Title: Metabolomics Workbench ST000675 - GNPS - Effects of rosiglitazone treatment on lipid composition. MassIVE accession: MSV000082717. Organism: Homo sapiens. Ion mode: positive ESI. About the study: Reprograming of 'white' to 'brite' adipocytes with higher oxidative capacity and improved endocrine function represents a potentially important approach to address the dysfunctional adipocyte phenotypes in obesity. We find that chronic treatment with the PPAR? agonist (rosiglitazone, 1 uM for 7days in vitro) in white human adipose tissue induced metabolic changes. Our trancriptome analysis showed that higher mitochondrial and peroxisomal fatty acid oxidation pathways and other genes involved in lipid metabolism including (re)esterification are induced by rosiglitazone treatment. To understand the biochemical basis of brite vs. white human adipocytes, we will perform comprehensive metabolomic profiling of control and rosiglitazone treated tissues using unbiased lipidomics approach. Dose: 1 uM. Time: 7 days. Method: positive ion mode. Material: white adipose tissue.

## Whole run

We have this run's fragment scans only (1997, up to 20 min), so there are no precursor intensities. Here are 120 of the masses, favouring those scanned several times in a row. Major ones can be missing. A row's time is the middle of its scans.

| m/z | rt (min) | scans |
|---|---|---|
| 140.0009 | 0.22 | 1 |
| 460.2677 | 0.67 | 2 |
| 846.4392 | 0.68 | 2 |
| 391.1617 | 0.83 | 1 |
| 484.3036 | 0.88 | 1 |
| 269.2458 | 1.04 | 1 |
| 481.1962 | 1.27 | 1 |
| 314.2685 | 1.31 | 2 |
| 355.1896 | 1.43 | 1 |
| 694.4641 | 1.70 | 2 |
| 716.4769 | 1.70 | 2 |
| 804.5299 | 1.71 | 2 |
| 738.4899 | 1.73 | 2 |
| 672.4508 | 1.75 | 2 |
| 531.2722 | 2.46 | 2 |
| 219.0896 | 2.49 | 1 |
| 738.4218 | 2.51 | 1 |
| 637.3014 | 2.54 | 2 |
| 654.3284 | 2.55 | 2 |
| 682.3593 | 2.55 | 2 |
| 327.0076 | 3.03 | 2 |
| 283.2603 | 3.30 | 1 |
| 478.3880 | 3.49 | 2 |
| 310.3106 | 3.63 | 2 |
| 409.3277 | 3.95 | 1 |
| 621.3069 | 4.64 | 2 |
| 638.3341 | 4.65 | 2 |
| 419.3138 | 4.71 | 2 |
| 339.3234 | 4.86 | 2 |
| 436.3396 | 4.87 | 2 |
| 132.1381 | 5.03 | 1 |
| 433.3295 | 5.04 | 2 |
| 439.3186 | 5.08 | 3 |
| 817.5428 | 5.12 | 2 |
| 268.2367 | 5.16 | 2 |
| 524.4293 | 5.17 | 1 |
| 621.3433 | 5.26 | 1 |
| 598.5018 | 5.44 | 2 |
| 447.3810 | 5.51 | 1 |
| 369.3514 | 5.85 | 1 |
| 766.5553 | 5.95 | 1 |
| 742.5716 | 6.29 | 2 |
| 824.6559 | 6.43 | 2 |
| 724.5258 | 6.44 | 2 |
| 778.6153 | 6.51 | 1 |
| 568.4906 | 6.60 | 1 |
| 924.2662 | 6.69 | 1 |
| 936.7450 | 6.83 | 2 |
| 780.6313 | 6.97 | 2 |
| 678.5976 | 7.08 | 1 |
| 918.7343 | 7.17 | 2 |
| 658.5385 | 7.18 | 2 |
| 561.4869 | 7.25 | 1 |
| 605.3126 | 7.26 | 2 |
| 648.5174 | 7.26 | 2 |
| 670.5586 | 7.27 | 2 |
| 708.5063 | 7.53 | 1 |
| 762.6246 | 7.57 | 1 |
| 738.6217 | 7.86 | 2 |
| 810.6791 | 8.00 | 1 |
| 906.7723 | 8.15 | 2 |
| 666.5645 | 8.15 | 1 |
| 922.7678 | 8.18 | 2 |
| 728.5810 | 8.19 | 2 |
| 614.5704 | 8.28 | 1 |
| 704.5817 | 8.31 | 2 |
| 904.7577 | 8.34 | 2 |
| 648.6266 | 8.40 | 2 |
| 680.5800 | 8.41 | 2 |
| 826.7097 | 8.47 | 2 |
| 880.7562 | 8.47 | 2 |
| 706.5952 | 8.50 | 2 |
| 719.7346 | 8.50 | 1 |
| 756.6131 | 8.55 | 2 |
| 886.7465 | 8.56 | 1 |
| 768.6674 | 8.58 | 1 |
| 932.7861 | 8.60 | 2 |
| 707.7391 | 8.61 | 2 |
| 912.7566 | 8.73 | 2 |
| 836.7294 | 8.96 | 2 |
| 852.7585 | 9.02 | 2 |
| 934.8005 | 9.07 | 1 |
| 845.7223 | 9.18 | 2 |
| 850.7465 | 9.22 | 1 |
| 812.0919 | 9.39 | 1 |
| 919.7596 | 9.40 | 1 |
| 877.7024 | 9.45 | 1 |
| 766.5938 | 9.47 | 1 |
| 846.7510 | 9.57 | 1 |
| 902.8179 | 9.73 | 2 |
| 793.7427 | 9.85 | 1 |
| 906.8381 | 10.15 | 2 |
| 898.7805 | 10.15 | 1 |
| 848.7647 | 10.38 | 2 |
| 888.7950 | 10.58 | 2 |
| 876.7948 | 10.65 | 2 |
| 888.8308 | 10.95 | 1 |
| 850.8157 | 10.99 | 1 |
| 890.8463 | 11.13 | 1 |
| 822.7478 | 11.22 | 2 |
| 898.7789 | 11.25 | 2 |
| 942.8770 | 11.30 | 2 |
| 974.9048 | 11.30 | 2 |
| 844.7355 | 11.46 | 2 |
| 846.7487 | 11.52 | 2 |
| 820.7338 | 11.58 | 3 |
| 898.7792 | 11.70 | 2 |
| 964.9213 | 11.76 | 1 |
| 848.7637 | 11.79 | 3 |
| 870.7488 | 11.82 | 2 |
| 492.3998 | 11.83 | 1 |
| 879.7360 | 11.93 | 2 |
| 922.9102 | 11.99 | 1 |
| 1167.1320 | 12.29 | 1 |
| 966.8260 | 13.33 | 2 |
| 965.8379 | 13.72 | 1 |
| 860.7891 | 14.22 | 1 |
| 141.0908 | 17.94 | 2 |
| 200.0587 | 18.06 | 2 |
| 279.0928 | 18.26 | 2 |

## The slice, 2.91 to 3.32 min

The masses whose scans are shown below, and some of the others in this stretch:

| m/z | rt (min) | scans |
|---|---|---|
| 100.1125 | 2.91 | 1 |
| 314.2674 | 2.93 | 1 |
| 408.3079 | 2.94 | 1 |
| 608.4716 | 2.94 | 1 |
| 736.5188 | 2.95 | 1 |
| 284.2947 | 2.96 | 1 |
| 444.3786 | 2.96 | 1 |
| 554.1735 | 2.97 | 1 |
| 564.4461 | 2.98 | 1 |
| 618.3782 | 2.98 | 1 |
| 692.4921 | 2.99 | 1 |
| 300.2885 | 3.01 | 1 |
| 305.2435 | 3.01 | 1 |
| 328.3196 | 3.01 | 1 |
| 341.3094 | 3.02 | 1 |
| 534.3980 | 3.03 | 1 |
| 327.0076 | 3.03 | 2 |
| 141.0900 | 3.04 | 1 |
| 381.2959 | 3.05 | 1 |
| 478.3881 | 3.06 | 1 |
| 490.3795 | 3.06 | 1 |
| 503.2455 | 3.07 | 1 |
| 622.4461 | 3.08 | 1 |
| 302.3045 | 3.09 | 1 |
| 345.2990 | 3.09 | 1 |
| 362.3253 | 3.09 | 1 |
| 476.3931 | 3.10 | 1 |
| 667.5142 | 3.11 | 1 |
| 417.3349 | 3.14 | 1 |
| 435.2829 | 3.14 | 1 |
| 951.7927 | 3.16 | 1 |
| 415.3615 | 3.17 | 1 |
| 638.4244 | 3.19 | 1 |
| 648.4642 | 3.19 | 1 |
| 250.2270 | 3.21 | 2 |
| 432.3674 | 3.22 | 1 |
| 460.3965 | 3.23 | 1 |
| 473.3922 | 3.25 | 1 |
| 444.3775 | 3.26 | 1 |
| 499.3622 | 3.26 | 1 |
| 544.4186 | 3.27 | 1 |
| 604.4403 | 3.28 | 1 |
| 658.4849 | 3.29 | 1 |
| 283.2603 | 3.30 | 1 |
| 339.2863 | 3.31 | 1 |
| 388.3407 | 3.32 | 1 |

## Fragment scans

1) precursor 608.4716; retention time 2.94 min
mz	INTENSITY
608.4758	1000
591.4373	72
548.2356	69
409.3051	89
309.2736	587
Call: The ion is C32H66NO9+. A better scan would help confirm this.

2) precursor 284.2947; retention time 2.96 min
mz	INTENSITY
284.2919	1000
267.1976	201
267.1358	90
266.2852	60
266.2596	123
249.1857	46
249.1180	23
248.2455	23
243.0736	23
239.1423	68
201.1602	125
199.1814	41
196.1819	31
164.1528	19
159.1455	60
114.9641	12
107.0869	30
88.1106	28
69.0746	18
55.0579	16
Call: Mass differences fit H2O to 266.2852. Low-mass fragments fit 88.1106 C5H14N+.

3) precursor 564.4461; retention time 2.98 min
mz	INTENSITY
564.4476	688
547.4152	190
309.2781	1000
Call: [M+NH4]+ of C30H58O8; a weak lead is CCCCCCCCC=CCCCCCCCC(=O)OCCOCCOCCOCCOCCOCCO or something close to it. Estimated probability 0.67. Likely class: Fatty Acyls. A better scan would help confirm this.
Peak assignments: 564.4476 precursor; 309.2781 C20H37O2+

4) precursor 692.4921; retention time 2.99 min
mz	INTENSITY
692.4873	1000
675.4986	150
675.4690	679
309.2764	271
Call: Mass differences fit NH3 to 675.4690. Formula candidates: C42H66N3O5+, score 0.09.

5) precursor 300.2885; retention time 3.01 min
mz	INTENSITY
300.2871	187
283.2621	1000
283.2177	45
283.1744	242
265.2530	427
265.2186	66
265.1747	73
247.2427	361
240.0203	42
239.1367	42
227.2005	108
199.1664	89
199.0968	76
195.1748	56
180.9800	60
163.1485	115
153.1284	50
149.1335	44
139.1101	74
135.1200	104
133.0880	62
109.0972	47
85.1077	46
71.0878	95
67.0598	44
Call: Probably FA 18:1, C18H34O2, as [M+NH4]+. A better scan would help confirm this. Estimated probability 0.74.
Peak assignments: 300.2871 precursor; 283.2621 C18H35O2+; 265.2530 C18H33O+; 247.2427 C18H31+; 227.2005 C14H27O2+; 163.1485 C12H19+; 153.1284 C10H17O+; 149.1335 C11H17+

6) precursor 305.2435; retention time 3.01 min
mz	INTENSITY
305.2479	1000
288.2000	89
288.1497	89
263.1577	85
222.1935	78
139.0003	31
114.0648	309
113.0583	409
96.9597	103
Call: Comes out with scan 5, and the two masses fit one molecule, C18H34O2, as [M+NH4]+ there and [M+Na]+ here. That would make the ion C18H34NaO2+.

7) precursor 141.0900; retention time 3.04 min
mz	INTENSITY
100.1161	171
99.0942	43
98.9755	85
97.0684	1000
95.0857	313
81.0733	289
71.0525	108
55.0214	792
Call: Tentative composition C8H13O2+. The call may need more than this one scan.

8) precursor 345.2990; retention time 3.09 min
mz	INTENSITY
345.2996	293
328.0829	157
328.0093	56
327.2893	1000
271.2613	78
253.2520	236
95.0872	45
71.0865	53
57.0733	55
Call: A weak lead: MG 17:0, C20H40O4, [M+H]+. Estimated probability 0.62.
Peak assignments: 345.2996 precursor; 327.2893 C20H39O3+; 271.2613 C17H35O2+; 253.2520 C17H33O+; 71.0865 C5H11+

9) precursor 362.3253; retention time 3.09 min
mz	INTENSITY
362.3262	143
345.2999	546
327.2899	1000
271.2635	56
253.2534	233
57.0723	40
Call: Appears at about the same time as scan 8, and the two masses fit one molecule, C20H40O4, as [M+H]+ there and [M+NH4]+ here. Probably MG 17:0, C20H40O4, as [M+NH4]+. Estimated probability 0.83.
Peak assignments: 362.3262 precursor; 345.2999 C20H41O4+; 327.2899 C20H39O3+; 271.2635 C17H35O2+; 253.2534 C17H33O+

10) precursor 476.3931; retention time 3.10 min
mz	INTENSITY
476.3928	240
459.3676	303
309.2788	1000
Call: The ion is C26H54NO6+. A better scan would help confirm this. Much of the strong signal is not assigned to this ion.

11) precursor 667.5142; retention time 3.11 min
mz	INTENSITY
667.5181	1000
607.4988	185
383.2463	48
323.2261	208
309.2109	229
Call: Mass differences fit C2H4O2 to 607.4988. Formula candidates: C36H77O6P2+, score 0.18.

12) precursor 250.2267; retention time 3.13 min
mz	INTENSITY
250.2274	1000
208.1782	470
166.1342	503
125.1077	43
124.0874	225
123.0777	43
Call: Ion C15H28N3+, likely [M+H]+ of C15H27N3; structure open. Estimated probability 0.87.
Peak assignments: 250.2274 precursor; 166.1342 C9H16N3+; 125.1077 C7H13N2+; 124.0874 C6H10N3+

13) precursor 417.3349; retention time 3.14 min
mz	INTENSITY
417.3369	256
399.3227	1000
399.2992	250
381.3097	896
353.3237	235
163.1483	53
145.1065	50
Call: Tentative composition C27H45O3+. The call may need more than this one scan.

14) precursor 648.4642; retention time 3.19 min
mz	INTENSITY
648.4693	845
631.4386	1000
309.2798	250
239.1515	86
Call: Mass differences fit NH3 to 631.4386. Formula candidates: C34H66NO10+, score 0.63. The first would be C34H62O10 as [M+NH4]+. Assuming C34H66NO10+: fragments: 631.4386 C34H63O10+, 309.2798 C20H37O2+.

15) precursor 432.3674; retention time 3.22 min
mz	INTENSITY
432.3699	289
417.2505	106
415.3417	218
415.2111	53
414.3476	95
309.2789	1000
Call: Tentative composition C24H50NO5+. Much of the strong signal is not assigned to this ion.

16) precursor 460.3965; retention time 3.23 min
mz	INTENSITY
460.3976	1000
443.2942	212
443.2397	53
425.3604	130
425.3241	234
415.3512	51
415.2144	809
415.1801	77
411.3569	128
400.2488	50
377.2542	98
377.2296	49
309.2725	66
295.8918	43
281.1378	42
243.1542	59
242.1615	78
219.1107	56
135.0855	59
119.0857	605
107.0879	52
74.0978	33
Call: Mass differences fit H2O + NH3 to 425.3604. Low-mass fragments fit 119.0857 C9H11+.

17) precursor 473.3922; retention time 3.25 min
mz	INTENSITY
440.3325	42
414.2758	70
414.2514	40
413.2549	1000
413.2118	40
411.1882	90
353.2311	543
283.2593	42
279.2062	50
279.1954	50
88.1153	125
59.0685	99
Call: Tentative composition C26H53N2O5+. Another ion of the same compound would help confirm this. Much of the strong signal is not assigned to this ion.

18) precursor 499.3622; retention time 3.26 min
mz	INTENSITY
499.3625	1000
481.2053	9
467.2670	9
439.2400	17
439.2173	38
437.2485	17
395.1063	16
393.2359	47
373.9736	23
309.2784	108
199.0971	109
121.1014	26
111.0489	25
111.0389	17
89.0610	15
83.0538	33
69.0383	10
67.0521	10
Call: Low-mass fragments fit 121.1014 C9H13+, 89.0610 C4H9O2+.

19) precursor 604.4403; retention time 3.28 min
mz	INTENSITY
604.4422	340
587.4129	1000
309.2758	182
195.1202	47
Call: No annotation.

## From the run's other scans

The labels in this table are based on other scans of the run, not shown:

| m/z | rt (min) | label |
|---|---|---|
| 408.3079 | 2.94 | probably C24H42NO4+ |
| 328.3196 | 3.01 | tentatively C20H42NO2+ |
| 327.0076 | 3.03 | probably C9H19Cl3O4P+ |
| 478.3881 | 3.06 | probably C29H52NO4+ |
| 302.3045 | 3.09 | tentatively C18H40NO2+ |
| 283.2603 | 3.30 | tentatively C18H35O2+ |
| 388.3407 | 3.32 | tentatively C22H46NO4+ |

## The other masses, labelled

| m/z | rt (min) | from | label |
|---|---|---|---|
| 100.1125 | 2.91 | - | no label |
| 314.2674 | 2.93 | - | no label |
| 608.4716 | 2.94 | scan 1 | probably C32H66NO9+ |
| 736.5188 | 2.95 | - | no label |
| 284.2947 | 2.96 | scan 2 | no label |
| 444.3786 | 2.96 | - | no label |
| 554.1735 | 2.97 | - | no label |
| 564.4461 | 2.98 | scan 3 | tentatively CCCCCCCCC=CCCCCCCCC(=O)OCCOCCOCCOCCOCCOCCO or an isomer, C30H58O8 [M+NH4]+, usually a lab contaminant |
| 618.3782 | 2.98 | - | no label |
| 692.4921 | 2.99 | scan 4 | no label |
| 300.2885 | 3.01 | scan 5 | likely FA 18:1, C18H34O2 [M+NH4]+ |
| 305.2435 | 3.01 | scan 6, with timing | probably [M+Na]+ of the molecule that gives 300.2885 (likely FA 18:1) |
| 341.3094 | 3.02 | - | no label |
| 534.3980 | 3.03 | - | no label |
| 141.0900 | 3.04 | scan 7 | tentatively C8H13O2+ |
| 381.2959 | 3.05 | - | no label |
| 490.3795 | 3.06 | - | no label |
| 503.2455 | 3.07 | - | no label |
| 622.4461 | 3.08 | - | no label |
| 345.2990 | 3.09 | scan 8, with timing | probably [M+H]+ of the molecule that gives 362.3253 (likely MG 17:0) |
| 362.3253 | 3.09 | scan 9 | likely MG 17:0, C20H40O4 [M+NH4]+ |
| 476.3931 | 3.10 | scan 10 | probably C26H54NO6+ (the spectrum may be mixed) |
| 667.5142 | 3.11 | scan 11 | no label |
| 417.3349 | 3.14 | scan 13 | tentatively C27H45O3+ |
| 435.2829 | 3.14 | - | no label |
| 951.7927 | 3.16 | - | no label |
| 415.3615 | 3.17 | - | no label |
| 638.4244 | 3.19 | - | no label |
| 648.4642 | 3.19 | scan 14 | no label |
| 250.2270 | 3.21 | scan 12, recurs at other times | probably C15H27N3 [M+H]+ (perhaps background, or a peak's tail) |
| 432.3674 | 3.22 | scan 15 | tentatively C24H50NO5+ (the spectrum may be mixed) |
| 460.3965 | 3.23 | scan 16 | no label |
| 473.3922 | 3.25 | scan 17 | tentatively C26H53N2O5+ (the spectrum may be mixed) |
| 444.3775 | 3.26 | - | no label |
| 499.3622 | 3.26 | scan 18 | no label |
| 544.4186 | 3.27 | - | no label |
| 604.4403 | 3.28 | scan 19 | no label |
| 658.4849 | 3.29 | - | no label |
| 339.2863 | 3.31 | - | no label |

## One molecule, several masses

- At 3.01 min, 2 masses probably come from one molecule, likely FA 18:1 (C18H34O2): 300.2885 [M+NH4]+ and 305.2435 [M+Na]+.
- At 3.09 min, 2 masses probably come from one molecule, likely MG 17:0 (C20H40O4): 362.3253 [M+NH4]+ and 345.2990 [M+H]+.